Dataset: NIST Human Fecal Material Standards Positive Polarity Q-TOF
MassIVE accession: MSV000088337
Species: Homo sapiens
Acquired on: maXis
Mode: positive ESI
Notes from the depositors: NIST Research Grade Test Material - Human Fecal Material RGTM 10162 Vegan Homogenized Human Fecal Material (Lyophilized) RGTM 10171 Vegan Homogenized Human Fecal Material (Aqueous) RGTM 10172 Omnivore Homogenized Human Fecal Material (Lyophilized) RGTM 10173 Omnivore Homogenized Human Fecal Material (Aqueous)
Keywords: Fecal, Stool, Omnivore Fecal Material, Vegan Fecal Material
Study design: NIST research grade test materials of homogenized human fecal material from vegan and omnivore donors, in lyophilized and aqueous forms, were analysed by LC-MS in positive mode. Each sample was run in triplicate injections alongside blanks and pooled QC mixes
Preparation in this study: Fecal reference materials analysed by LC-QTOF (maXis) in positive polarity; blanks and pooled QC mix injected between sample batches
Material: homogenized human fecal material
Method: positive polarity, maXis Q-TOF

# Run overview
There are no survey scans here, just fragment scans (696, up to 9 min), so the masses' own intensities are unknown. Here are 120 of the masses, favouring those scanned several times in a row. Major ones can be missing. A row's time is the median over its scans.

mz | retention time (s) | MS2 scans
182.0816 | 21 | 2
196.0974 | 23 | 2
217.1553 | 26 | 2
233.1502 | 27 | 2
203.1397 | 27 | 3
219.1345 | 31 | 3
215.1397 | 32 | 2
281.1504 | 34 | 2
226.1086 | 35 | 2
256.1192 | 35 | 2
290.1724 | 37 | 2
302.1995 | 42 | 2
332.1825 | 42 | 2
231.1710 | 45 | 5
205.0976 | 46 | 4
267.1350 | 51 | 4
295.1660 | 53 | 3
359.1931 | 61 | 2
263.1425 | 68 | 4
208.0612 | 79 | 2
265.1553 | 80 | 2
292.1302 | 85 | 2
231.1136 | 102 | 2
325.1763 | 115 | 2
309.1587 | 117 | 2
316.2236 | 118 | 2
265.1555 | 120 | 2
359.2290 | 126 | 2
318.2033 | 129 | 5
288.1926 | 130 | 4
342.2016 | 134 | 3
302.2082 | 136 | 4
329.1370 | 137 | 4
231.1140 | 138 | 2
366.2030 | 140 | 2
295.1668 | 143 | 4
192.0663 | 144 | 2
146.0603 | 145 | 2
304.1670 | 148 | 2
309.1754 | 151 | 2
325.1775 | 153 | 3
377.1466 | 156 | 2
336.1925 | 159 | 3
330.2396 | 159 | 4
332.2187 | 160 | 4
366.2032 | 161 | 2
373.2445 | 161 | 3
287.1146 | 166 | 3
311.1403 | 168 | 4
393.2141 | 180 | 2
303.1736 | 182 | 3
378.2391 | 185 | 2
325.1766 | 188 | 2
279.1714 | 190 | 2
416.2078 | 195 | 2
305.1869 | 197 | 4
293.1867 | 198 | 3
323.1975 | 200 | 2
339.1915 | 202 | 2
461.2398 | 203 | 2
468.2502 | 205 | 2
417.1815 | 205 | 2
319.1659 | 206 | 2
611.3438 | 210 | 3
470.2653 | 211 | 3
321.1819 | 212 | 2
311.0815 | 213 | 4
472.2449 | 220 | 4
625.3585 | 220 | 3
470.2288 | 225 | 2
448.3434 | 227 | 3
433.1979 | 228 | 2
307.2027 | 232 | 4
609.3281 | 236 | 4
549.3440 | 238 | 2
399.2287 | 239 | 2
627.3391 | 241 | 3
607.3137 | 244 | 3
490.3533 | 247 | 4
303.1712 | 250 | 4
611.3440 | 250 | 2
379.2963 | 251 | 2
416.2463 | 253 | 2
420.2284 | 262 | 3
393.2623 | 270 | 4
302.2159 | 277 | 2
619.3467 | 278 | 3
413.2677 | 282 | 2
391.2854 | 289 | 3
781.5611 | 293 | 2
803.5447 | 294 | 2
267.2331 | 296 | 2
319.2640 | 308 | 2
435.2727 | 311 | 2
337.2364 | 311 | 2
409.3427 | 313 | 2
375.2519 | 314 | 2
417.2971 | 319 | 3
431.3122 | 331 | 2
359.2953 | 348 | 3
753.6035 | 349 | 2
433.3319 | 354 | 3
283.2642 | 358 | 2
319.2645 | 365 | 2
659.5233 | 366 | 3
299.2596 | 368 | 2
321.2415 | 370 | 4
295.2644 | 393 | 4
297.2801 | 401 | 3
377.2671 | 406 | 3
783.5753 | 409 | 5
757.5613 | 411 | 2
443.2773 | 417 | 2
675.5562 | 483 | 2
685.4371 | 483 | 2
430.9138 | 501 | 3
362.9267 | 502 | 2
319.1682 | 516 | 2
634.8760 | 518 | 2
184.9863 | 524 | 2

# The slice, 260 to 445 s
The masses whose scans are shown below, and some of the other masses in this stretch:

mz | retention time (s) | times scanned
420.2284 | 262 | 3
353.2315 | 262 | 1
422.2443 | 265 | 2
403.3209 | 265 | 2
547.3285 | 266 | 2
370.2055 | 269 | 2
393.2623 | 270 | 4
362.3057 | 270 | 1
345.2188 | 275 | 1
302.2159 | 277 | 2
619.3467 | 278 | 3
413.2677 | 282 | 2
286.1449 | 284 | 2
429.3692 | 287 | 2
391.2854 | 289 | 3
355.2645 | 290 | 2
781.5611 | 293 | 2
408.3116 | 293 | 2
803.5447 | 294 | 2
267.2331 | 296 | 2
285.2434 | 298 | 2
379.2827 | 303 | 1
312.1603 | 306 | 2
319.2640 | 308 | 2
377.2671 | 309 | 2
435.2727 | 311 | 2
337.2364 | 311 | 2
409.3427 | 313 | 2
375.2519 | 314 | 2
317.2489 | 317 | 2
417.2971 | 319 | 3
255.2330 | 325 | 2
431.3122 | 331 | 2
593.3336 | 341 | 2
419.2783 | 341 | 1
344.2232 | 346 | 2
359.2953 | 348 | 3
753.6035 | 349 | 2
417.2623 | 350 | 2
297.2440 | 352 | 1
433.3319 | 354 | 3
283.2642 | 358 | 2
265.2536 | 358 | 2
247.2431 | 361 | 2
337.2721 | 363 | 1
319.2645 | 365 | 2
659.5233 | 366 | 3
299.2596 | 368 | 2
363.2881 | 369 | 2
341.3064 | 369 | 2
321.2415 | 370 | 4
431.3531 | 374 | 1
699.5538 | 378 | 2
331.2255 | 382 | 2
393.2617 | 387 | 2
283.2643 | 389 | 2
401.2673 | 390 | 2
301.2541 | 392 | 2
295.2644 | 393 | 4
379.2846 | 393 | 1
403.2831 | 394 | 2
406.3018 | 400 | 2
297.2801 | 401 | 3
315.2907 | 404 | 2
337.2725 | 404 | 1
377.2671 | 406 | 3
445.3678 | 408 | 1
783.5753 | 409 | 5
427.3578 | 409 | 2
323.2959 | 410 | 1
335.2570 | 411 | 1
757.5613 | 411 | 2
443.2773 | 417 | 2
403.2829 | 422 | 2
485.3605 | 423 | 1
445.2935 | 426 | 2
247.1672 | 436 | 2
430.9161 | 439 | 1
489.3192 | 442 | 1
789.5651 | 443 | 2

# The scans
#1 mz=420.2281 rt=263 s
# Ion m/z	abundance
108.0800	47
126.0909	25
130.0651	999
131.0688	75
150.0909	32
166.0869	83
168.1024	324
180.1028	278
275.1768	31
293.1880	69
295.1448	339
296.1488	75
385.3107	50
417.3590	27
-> Low-mass fragments fit 166.0869 C9H12NO2+, 130.0651 C9H8N+. Formula: undetermined. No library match.

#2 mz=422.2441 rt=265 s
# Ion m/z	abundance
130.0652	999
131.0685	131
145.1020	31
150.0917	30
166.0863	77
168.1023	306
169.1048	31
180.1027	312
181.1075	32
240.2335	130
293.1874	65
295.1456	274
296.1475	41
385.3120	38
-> Tentative composition C25H32N3O3+.
Annotated peaks: m/z 295.1456 C18H19N2O2+; m/z 180.1027 C10H14NO2+; m/z 168.1023 C9H14NO2+; m/z 166.0863 C9H12NO2+; m/z 130.0652 C9H8N+

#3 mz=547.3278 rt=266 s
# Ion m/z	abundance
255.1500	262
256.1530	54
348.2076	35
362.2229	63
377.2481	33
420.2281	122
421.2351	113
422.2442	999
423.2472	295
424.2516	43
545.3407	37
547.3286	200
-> C32H43N4O4+; most likely C32H42N4O4 as [M+H]+. No structure assigned. Class: Tetrapyrroles and derivatives.
Annotated peaks: m/z 547.3286 precursor; m/z 422.2442 C25H32N3O3+; m/z 421.2351 C27H33O4+; m/z 420.2281 C25H30N3O3+; m/z 362.2229 C23H28N3O+; m/z 255.1500 C16H19N2O+

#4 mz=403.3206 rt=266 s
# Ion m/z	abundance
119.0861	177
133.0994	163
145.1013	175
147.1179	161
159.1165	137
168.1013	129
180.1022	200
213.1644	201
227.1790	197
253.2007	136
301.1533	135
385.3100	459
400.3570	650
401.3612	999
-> Ion formula C26H43O3+; adduct and structure open. This scan alone may not settle the call. Much of the strong signal is not assigned to this ion.

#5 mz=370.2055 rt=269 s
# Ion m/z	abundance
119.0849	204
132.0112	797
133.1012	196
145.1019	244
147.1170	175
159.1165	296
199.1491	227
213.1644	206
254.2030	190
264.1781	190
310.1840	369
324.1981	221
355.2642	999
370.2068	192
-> Tentative composition C19H32NO4S+.
Annotated peaks: m/z 370.2068 precursor; m/z 324.1981 C18H30NO2S+ (CH2O2 lost); m/z 310.1840 C17H28NO2S+ (C2H4O2 lost); m/z 264.1781 C16H26NS+; m/z 213.1644 C16H21+; m/z 199.1491 C15H19+; m/z 159.1165 C12H15+; m/z 147.1170 C11H15+; m/z 145.1019 C11H13+; m/z 133.1012 C10H13+; m/z 132.0112 C4H6NO2S+; m/z 119.0849 C9H11+

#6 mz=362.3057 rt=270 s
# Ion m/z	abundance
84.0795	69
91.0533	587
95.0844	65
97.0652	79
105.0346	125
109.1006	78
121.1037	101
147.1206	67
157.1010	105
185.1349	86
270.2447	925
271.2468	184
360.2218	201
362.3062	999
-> Ion formula C23H40NO2+; adduct and structure open. This scan alone may not settle the call.

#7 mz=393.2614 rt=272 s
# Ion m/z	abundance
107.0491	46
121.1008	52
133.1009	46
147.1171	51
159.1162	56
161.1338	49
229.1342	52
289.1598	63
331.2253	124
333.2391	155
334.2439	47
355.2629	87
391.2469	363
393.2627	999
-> Tentative composition C23H37O5+.

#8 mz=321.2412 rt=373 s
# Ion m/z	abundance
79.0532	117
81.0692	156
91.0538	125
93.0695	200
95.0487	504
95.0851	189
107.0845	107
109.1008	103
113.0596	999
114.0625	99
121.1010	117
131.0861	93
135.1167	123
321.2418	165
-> Tentative composition C20H33O3+.
Annotated peaks: m/z 321.2418 precursor; m/z 135.1167 C10H15+; m/z 131.0861 C10H11+; m/z 121.1010 C9H13+; m/z 113.0596 C6H9O2+; m/z 109.1008 C8H13+; m/z 107.0845 C8H11+; m/z 95.0851 C7H11+; m/z 95.0487 C6H7O+; m/z 93.0695 C7H9+; m/z 91.0538 C7H7+; m/z 81.0692 C6H9+; m/z 79.0532 C6H7+

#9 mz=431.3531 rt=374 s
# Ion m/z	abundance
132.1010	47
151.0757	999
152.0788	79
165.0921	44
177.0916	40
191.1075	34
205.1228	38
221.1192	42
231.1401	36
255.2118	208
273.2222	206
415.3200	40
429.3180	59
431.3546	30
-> Tentative composition C28H47O3+.
Annotated peaks: m/z 431.3546 precursor; m/z 415.3200 C27H43O3+ (CH4 lost); m/z 273.2222 C19H29O+; m/z 255.2118 C19H27+; m/z 151.0757 C9H11O2+
Possible structures for C28H46O3 [M+H]+ (probability): Cc1c(O)cc2c(c1C)OC(C)(CCCC(C)CCCC(C)CCCC(C)C)CC2=O 0.08; Cc1c(O)cc2c(c1C)OC(C)(CCCC(C)CCCC(C)CCC1OC1(C)C)CC2 (in silico) 0.07; none of these 0.85

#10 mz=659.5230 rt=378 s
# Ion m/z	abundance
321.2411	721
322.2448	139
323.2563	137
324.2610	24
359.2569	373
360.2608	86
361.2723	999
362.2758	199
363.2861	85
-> Ranked ion formulas (unconfirmed): C36H71N2O8+ 0.15. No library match.

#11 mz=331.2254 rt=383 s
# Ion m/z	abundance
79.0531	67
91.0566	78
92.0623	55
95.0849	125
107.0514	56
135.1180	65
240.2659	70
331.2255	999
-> Tentative composition C19H32NaO3+. This scan alone may not settle the call.

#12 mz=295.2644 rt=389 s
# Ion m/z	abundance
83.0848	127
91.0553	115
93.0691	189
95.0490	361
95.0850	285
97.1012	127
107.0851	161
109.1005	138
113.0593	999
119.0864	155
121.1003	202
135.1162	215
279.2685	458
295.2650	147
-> C19H35O2+; most likely C19H34O2 as [M+H]+. No structure assigned.
Annotated peaks: m/z 295.2650 precursor; m/z 135.1162 C10H15+; m/z 121.1003 C9H13+; m/z 119.0864 C9H11+; m/z 113.0593 C6H9O2+; m/z 109.1005 C8H13+; m/z 107.0851 C8H11+; m/z 97.1012 C7H13+; m/z 95.0850 C7H11+; m/z 95.0490 C6H7O+; m/z 93.0691 C7H9+; m/z 83.0848 C6H11+

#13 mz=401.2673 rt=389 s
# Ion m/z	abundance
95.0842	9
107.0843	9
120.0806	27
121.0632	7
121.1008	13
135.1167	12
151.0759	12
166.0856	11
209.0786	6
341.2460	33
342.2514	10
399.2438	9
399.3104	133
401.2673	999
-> Precursor loses C2H4O2 to 341.2460. Low-mass fragments fit 135.1167 C10H15+, 121.1008 C9H13+. Formula: undetermined. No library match.

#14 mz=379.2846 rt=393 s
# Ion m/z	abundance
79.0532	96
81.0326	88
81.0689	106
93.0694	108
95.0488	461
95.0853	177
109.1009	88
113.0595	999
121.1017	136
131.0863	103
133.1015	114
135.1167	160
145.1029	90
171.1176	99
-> C23H39O4+; most likely C23H38O4 as [M+H]+. No structure assigned.
Annotated peaks: m/z 171.1176 C13H15+; m/z 135.1167 C10H15+; m/z 133.1015 C10H13+; m/z 131.0863 C10H11+; m/z 121.1017 C9H13+; m/z 113.0595 C6H9O2+; m/z 109.1009 C8H13+; m/z 95.0853 C7H11+; m/z 95.0488 C6H7O+; m/z 93.0694 C7H9+; m/z 81.0689 C6H9+; m/z 81.0326 C5H5O+; m/z 79.0532 C6H7+
Possible structures for C23H38O4 [M+H]+ (probability): Persenone A, CCCCCC=CCC=CCCCCCC=CC(=O)CC(O)COC(C)=O 0.49; none of these 0.51

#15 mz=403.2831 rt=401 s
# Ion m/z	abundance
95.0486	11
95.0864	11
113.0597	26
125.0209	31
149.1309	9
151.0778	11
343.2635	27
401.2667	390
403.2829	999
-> C23H40NaO4+; most likely C23H40O4 as [M+Na]+. No structure assigned.

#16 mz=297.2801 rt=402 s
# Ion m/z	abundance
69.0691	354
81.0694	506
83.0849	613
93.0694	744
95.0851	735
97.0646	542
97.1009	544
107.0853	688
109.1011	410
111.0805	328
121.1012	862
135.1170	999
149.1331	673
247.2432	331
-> C19H37O2+; most likely C19H36O2 as [M+H]+. No structure assigned. Class: Fatty Acyls.
Annotated peaks: m/z 247.2432 C18H31+; m/z 149.1331 C11H17+; m/z 135.1170 C10H15+; m/z 121.1012 C9H13+; m/z 111.0805 C7H11O+; m/z 109.1011 C8H13+; m/z 107.0853 C8H11+; m/z 97.1009 C7H13+; m/z 97.0646 C6H9O+; m/z 95.0851 C7H11+; m/z 93.0694 C7H9+; m/z 83.0849 C6H11+; m/z 81.0694 C6H9+; m/z 69.0691 C5H9+

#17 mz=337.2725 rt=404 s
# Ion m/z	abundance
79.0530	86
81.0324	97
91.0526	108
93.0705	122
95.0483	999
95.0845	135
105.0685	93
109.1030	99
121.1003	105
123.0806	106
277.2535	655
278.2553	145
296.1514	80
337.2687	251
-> C21H37O3+; most likely C21H36O3 as [M+H]+. No structure assigned.
Annotated peaks: m/z 277.2535 C19H33O+ (C2H4O2 lost); m/z 123.0806 C8H11O+; m/z 121.1003 C9H13+; m/z 95.0845 C7H11+; m/z 95.0483 C6H7O+; m/z 93.0705 C7H9+; m/z 81.0324 C5H5O+
Possible structures for C21H36O3 [M+H]+ (probability): CCCCCCCCCCCCCCc1ccc(CC(=O)OC)o1 (in silico) 0.20; [(16E)-4-oxononadeca-16,18-dienyl] acetate, C=CC=CCCCCCCCCCCCC(=O)CCCOC(C)=O 0.05; none of these 0.75

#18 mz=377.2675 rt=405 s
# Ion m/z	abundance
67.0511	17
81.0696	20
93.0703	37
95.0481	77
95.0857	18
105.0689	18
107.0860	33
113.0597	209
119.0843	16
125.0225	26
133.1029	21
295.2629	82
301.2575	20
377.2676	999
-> Tentative composition C21H38NaO4+.
Annotated peaks: m/z 377.2676 precursor; m/z 295.2629 C19H35O2+ (C2H3NaO2 lost); m/z 125.0225 C6H5O3+; m/z 113.0597 C6H9O2+; m/z 107.0860 C8H11+; m/z 105.0689 C8H9+; m/z 95.0857 C7H11+; m/z 95.0481 C6H7O+; m/z 93.0703 C7H9+; m/z 81.0696 C6H9+
Possible structures for C21H38O4 [M+Na]+ (probability): CCCCCCC=CCCCCCCCC(=O)CC(O)COC(C)=O (in silico) 0.13; none of these 0.87

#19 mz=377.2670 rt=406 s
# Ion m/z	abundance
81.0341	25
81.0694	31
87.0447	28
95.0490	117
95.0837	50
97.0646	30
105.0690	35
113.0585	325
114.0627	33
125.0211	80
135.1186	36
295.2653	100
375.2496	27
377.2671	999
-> Tentative composition C21H38NaO4+.
Annotated peaks: m/z 377.2671 precursor; m/z 125.0211 C4H6NaO3+; m/z 113.0585 C6H9O2+; m/z 105.0690 C8H9+; m/z 97.0646 C6H9O+; m/z 95.0490 C6H7O+; m/z 87.0447 C4H7O2+; m/z 81.0694 C6H9+; m/z 81.0341 C5H5O+
Possible structures for C21H38O4 [M+Na]+ (probability): CCCCCCC=CCCCCCCCC(=O)CC(O)COC(C)=O (in silico) 0.13; none of these 0.87

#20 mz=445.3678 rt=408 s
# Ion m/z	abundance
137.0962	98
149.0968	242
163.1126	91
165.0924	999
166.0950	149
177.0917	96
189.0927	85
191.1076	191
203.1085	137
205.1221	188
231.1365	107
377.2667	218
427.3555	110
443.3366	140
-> Ion formula C29H49O3+; adduct and structure open. This scan alone may not settle the call.

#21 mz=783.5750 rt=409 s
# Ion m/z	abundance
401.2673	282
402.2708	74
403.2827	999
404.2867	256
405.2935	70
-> Tentative composition C46H80NaO8+.

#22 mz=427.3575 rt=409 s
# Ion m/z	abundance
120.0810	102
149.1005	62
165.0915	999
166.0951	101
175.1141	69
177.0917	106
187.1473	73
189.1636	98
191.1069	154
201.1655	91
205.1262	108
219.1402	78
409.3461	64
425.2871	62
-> Ranked ion formulas (unconfirmed): C29H47O2+ 0.90. If C29H47O2+: peaks explained: 409.3461 C29H45O+, 191.1069 C12H15O2+, 189.1636 C14H21+, 187.1473 C14H19+, 177.0917 C11H13O2+, 165.0915 C10H13O2+. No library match.

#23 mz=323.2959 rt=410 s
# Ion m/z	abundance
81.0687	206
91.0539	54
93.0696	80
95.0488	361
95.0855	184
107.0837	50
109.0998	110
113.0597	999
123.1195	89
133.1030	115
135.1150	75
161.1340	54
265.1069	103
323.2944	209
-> C21H39O2+; most likely C21H38O2 as [M+H]+. No structure assigned.
Annotated peaks: m/z 323.2944 precursor; m/z 113.0597 C6H9O2+; m/z 95.0855 C7H11+; m/z 95.0488 C6H7O+; m/z 93.0696 C7H9+; m/z 91.0539 C7H7+
Possible structures for C21H38O2 [M+H]+ (probability): pentadecyl (2E,4E)-hexa-2,4-dienoate, CC=CC=CC(=O)OCCCCCCCCCCCCCCC 0.18; none of these 0.82

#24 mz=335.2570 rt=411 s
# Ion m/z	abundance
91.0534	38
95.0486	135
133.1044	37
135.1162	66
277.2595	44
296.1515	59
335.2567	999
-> C19H36NaO3+; most likely C19H36O3 as [M+Na]+. No structure assigned. This ion alone may not settle the call.
Annotated peaks: m/z 335.2567 precursor; m/z 135.1162 C10H15+; m/z 95.0486 C6H7O+; m/z 91.0534 C7H7+

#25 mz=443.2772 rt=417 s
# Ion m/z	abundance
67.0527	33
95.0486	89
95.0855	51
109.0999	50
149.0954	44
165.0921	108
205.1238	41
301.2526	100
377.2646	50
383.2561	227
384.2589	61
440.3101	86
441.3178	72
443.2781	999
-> C25H40NaO5+; most likely C25H40O5 as [M+Na]+. No structure assigned.
Annotated peaks: m/z 443.2781 precursor; m/z 383.2561 C23H36NaO3+ (C2H4O2 lost); m/z 377.2646 C21H38NaO4+ (C4H2O lost); m/z 301.2526 C21H33O+; m/z 149.0954 C10H13O+; m/z 95.0855 C7H11+; m/z 95.0486 C6H7O+

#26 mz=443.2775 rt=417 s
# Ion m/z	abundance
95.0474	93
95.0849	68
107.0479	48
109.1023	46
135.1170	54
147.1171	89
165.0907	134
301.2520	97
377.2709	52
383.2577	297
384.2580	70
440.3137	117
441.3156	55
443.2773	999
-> C25H40NaO5+; most likely C25H40O5 as [M+Na]+. No structure assigned.
Annotated peaks: m/z 443.2773 precursor; m/z 301.2520 C21H33O+; m/z 165.0907 C10H13O2+; m/z 147.1171 C11H15+; m/z 135.1170 C10H15+; m/z 95.0849 C7H11+; m/z 95.0474 C4H8NaO+

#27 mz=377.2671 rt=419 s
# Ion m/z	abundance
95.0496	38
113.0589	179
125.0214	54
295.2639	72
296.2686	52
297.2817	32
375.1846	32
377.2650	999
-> Tentative composition C21H38NaO4+.
Annotated peaks: m/z 377.2650 precursor; m/z 295.2639 C19H35O2+ (C2H3NaO2 lost); m/z 125.0214 C4H6NaO3+; m/z 113.0589 C6H9O2+; m/z 95.0496 C6H7O+
Possible structures for C21H38O4 [M+Na]+ (probability): CCCCCCC=CCCCCCCCC(=O)CC(O)COC(C)=O (in silico) 0.13; none of these 0.87

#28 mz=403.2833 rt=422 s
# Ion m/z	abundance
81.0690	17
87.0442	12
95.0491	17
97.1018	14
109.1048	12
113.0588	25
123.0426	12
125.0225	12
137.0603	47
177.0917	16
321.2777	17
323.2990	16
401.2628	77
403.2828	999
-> C23H40NaO4+; most likely C23H40O4 as [M+Na]+. No structure assigned. This scan alone may not settle the call.
Annotated peaks: m/z 403.2828 precursor; m/z 177.0917 C11H13O2+; m/z 137.0603 C8H9O2+; m/z 125.0225 C6H5O3+; m/z 113.0588 C6H9O2+; m/z 97.1018 C7H13+; m/z 95.0491 C6H7O+; m/z 87.0442 C4H7O2+; m/z 81.0690 C6H9+
Possible structures for C23H40O4 [M+Na]+ (probability): [(5E,12Z)-2-hydroxy-4-oxohenicosa-5,12-dienyl] acetate, CCCCCCCCC=CCCCCCC=CC(=O)CC(O)COC(C)=O 0.16; none of these 0.84

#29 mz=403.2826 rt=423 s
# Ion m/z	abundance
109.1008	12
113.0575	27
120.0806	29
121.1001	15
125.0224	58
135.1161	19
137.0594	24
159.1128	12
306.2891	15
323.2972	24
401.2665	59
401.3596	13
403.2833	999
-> Low-mass fragments fit 135.1161 C10H15+, 109.1008 C8H13+. Formula: undetermined. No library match.

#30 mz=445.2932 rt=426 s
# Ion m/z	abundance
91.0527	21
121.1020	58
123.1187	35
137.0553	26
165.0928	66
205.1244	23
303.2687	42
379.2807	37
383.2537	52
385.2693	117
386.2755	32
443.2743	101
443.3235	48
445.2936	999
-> Tentative composition C25H42NaO5+.
Annotated peaks: m/z 445.2936 precursor; m/z 385.2693 C23H38NaO3+ (C2H4O2 lost); m/z 383.2537 C23H36NaO3+ (C2H6O2 lost); m/z 379.2807 C21H40NaO4+ (C4H2O lost); m/z 303.2687 C21H35O+; m/z 121.1020 C9H13+

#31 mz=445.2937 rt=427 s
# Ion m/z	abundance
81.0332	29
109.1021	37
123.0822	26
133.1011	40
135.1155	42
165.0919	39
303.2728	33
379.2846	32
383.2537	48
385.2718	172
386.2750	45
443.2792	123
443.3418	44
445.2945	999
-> Tentative composition C25H42NaO5+.
Annotated peaks: m/z 445.2945 precursor; m/z 385.2718 C23H38NaO3+ (C2H4O2 lost); m/z 383.2537 C23H36NaO3+ (C2H6O2 lost); m/z 379.2846 C23H39O4+ (C2H3NaO lost); m/z 133.1011 C10H13+; m/z 109.1021 C8H13+; m/z 81.0332 C5H5O+

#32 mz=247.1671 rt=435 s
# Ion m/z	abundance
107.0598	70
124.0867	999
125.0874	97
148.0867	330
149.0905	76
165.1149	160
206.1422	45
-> Tentative composition C12H19N6+.
Annotated peaks: m/z 148.0867 C8H10N3+ (C4H9N3 lost); m/z 124.0867 C6H10N3+; m/z 107.0598 C6H7N2+

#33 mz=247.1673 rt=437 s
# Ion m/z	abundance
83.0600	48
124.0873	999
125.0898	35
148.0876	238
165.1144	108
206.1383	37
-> Tentative composition C12H19N6+.
Annotated peaks: m/z 148.0876 C8H10N3+ (C4H9N3 lost); m/z 124.0873 C6H10N3+; m/z 83.0600 C4H7N2+

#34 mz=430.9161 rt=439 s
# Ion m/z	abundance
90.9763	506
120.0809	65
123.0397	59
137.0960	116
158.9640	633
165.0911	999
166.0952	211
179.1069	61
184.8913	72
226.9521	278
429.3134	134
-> Likely salt cluster ion.

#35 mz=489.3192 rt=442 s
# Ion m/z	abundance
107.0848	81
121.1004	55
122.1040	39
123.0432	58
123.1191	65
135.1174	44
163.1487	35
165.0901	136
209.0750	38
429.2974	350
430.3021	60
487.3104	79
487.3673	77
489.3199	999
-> Tentative composition C27H46NaO6+.
Annotated peaks: m/z 489.3199 precursor; m/z 429.2974 C25H42NaO4+ (C2H4O2 lost); m/z 165.0901 C10H13O2+; m/z 163.1487 C12H19+; m/z 135.1174 C10H15+; m/z 123.0432 C7H7O2+; m/z 121.1004 C9H13+; m/z 107.0848 C8H11+

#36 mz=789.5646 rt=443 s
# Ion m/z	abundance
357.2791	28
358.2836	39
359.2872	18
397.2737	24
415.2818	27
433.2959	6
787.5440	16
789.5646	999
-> Tentative composition C48H78NaO7+.
Annotated peaks: m/z 789.5646 precursor; m/z 433.2959 C26H41O5+; m/z 397.2737 C26H37O3+; m/z 357.2791 C24H37O2+
Possible structures for C48H78O7 [M+Na]+ (probability): CC(CCC(=O)O)C1CCC2C3C(O)CC4CC(OC(=O)CCC(C)C5CCC6C7CCC8CC(O)CCC8(C)C7CC(O)C56C)CCC4(C)C3CCC12C 0.17; CC(CCC(=O)OC1CCC2(C)C(C1)CC(O)C1C2CCC2(C)C(C(C)CCC(=O)O)CCC12)C1CCC2C3C(O)CC4CC(O)CCC4(C)C3CCC12C 0.11; CC(CCC(=O)OC(=O)CCC(C)C1CCC2C3C(O)CC4CC(O)CCC4(C)C3CCC12C)C1CCC2C3C(O)CC4CC(O)CCC4(C)C3CCC12C 0.07; none of these 0.65

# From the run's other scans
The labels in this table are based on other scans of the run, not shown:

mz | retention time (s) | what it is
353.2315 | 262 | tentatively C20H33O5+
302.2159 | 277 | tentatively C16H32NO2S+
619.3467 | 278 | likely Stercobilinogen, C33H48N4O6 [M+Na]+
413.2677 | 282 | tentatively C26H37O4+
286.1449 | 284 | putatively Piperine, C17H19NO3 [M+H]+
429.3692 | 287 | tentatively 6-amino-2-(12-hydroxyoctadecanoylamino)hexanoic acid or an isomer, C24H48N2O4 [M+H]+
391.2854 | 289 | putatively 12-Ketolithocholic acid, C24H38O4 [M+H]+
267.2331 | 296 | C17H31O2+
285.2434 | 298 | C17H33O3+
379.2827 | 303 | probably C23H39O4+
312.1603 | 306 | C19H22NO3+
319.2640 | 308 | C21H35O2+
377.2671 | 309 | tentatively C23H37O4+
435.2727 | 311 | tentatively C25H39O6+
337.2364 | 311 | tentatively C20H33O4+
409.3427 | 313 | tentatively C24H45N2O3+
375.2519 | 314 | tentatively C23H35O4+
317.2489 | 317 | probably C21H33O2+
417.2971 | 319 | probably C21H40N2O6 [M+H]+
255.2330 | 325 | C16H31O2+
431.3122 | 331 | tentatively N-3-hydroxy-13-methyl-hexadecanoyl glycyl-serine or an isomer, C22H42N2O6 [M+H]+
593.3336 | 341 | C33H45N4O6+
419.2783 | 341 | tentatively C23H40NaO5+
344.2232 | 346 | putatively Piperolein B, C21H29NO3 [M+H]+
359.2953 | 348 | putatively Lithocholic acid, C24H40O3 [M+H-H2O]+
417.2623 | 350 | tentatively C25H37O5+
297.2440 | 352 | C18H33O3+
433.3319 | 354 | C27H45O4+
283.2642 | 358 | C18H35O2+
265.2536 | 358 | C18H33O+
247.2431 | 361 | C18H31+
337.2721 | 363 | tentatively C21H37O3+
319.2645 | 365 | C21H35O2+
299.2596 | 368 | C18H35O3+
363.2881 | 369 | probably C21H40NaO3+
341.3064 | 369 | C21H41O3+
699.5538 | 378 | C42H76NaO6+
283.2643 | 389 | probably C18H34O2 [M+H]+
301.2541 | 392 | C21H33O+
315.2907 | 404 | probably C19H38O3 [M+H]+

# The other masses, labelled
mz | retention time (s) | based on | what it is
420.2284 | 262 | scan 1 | not assigned
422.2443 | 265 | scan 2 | tentatively C25H32N3O3+
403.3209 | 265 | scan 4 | probably C26H43O3+ (the spectrum may be mixed)
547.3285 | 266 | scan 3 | probably C32H42N4O4 [M+H]+
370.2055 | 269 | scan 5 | tentatively C19H32NO4S+
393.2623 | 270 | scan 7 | tentatively C23H37O5+
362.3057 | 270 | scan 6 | probably C23H40NO2+
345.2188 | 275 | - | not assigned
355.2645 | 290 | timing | probably [M+H-2H2O]+ of the molecule that gives 391.2854 (putatively 12-Ketolithocholic acid)
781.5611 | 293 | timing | probably [2M+H]+ of the molecule that gives 391.2854 (putatively 12-Ketolithocholic acid)
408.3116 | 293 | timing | probably [M+NH4]+ of the molecule that gives 391.2854 (putatively 12-Ketolithocholic acid)
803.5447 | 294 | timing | probably [2M+Na]+ of the molecule that gives 391.2854 (putatively 12-Ketolithocholic acid)
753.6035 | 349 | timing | probably [2M+H]+ of the molecule that gives 359.2953 (putatively Lithocholic acid)
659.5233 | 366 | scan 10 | not assigned
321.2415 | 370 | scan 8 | tentatively C20H33O3+
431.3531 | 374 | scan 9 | tentatively C28H47O3+
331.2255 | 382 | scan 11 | tentatively C19H32NaO3+
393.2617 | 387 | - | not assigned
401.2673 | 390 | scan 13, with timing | probably [M+Na]+ of the molecule that gives 379.2846 (C23H38O4)
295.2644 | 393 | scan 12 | probably C19H34O2 [M+H]+
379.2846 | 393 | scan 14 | probably C23H38O4 [M+H]+
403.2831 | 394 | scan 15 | probably C23H40O4 [M+Na]+
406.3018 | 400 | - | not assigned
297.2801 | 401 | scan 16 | probably C19H36O2 [M+H]+
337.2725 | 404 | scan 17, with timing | probably C21H36O3 [M+H]+, though it may just be [M+Na]+ of the molecule that gives 315.2907 (C19H38O3)
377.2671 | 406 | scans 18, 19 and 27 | tentatively C21H38NaO4+
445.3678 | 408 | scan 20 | probably C29H49O3+
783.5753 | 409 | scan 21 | tentatively C46H80NaO8+
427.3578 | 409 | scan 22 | not assigned
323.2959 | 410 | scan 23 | probably C21H38O2 [M+H]+
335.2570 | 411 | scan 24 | probably C19H36O3 [M+Na]+
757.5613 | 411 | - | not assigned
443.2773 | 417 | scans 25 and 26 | probably C25H40O5 [M+Na]+
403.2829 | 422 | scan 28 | probably C23H40O4 [M+Na]+
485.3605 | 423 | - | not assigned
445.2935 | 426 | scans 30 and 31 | tentatively C25H42NaO5+
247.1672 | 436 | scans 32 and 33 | tentatively C12H19N6+
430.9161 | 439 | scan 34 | probably a salt cluster ion
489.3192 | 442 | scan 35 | tentatively C27H46NaO6+
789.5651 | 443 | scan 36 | tentatively C48H78NaO7+

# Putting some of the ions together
- At 289 s, 5 masses probably come from one molecule, putatively 12-Ketolithocholic acid (C24H38O4): 391.2854 [M+H]+, 408.3116 [M+NH4]+, 355.2645 [M+H-2H2O]+, 781.5611 [2M+H]+ and 803.5447 [2M+Na]+.
- At 348 s, 2 masses probably come from one molecule, putatively Lithocholic acid (C24H40O3): 359.2953 [M+H-H2O]+ and 753.6035 [2M+H]+.
- At 393 s, 2 masses probably come from one molecule, C23H38O4: 379.2846 [M+H]+ and 401.2673 [M+Na]+.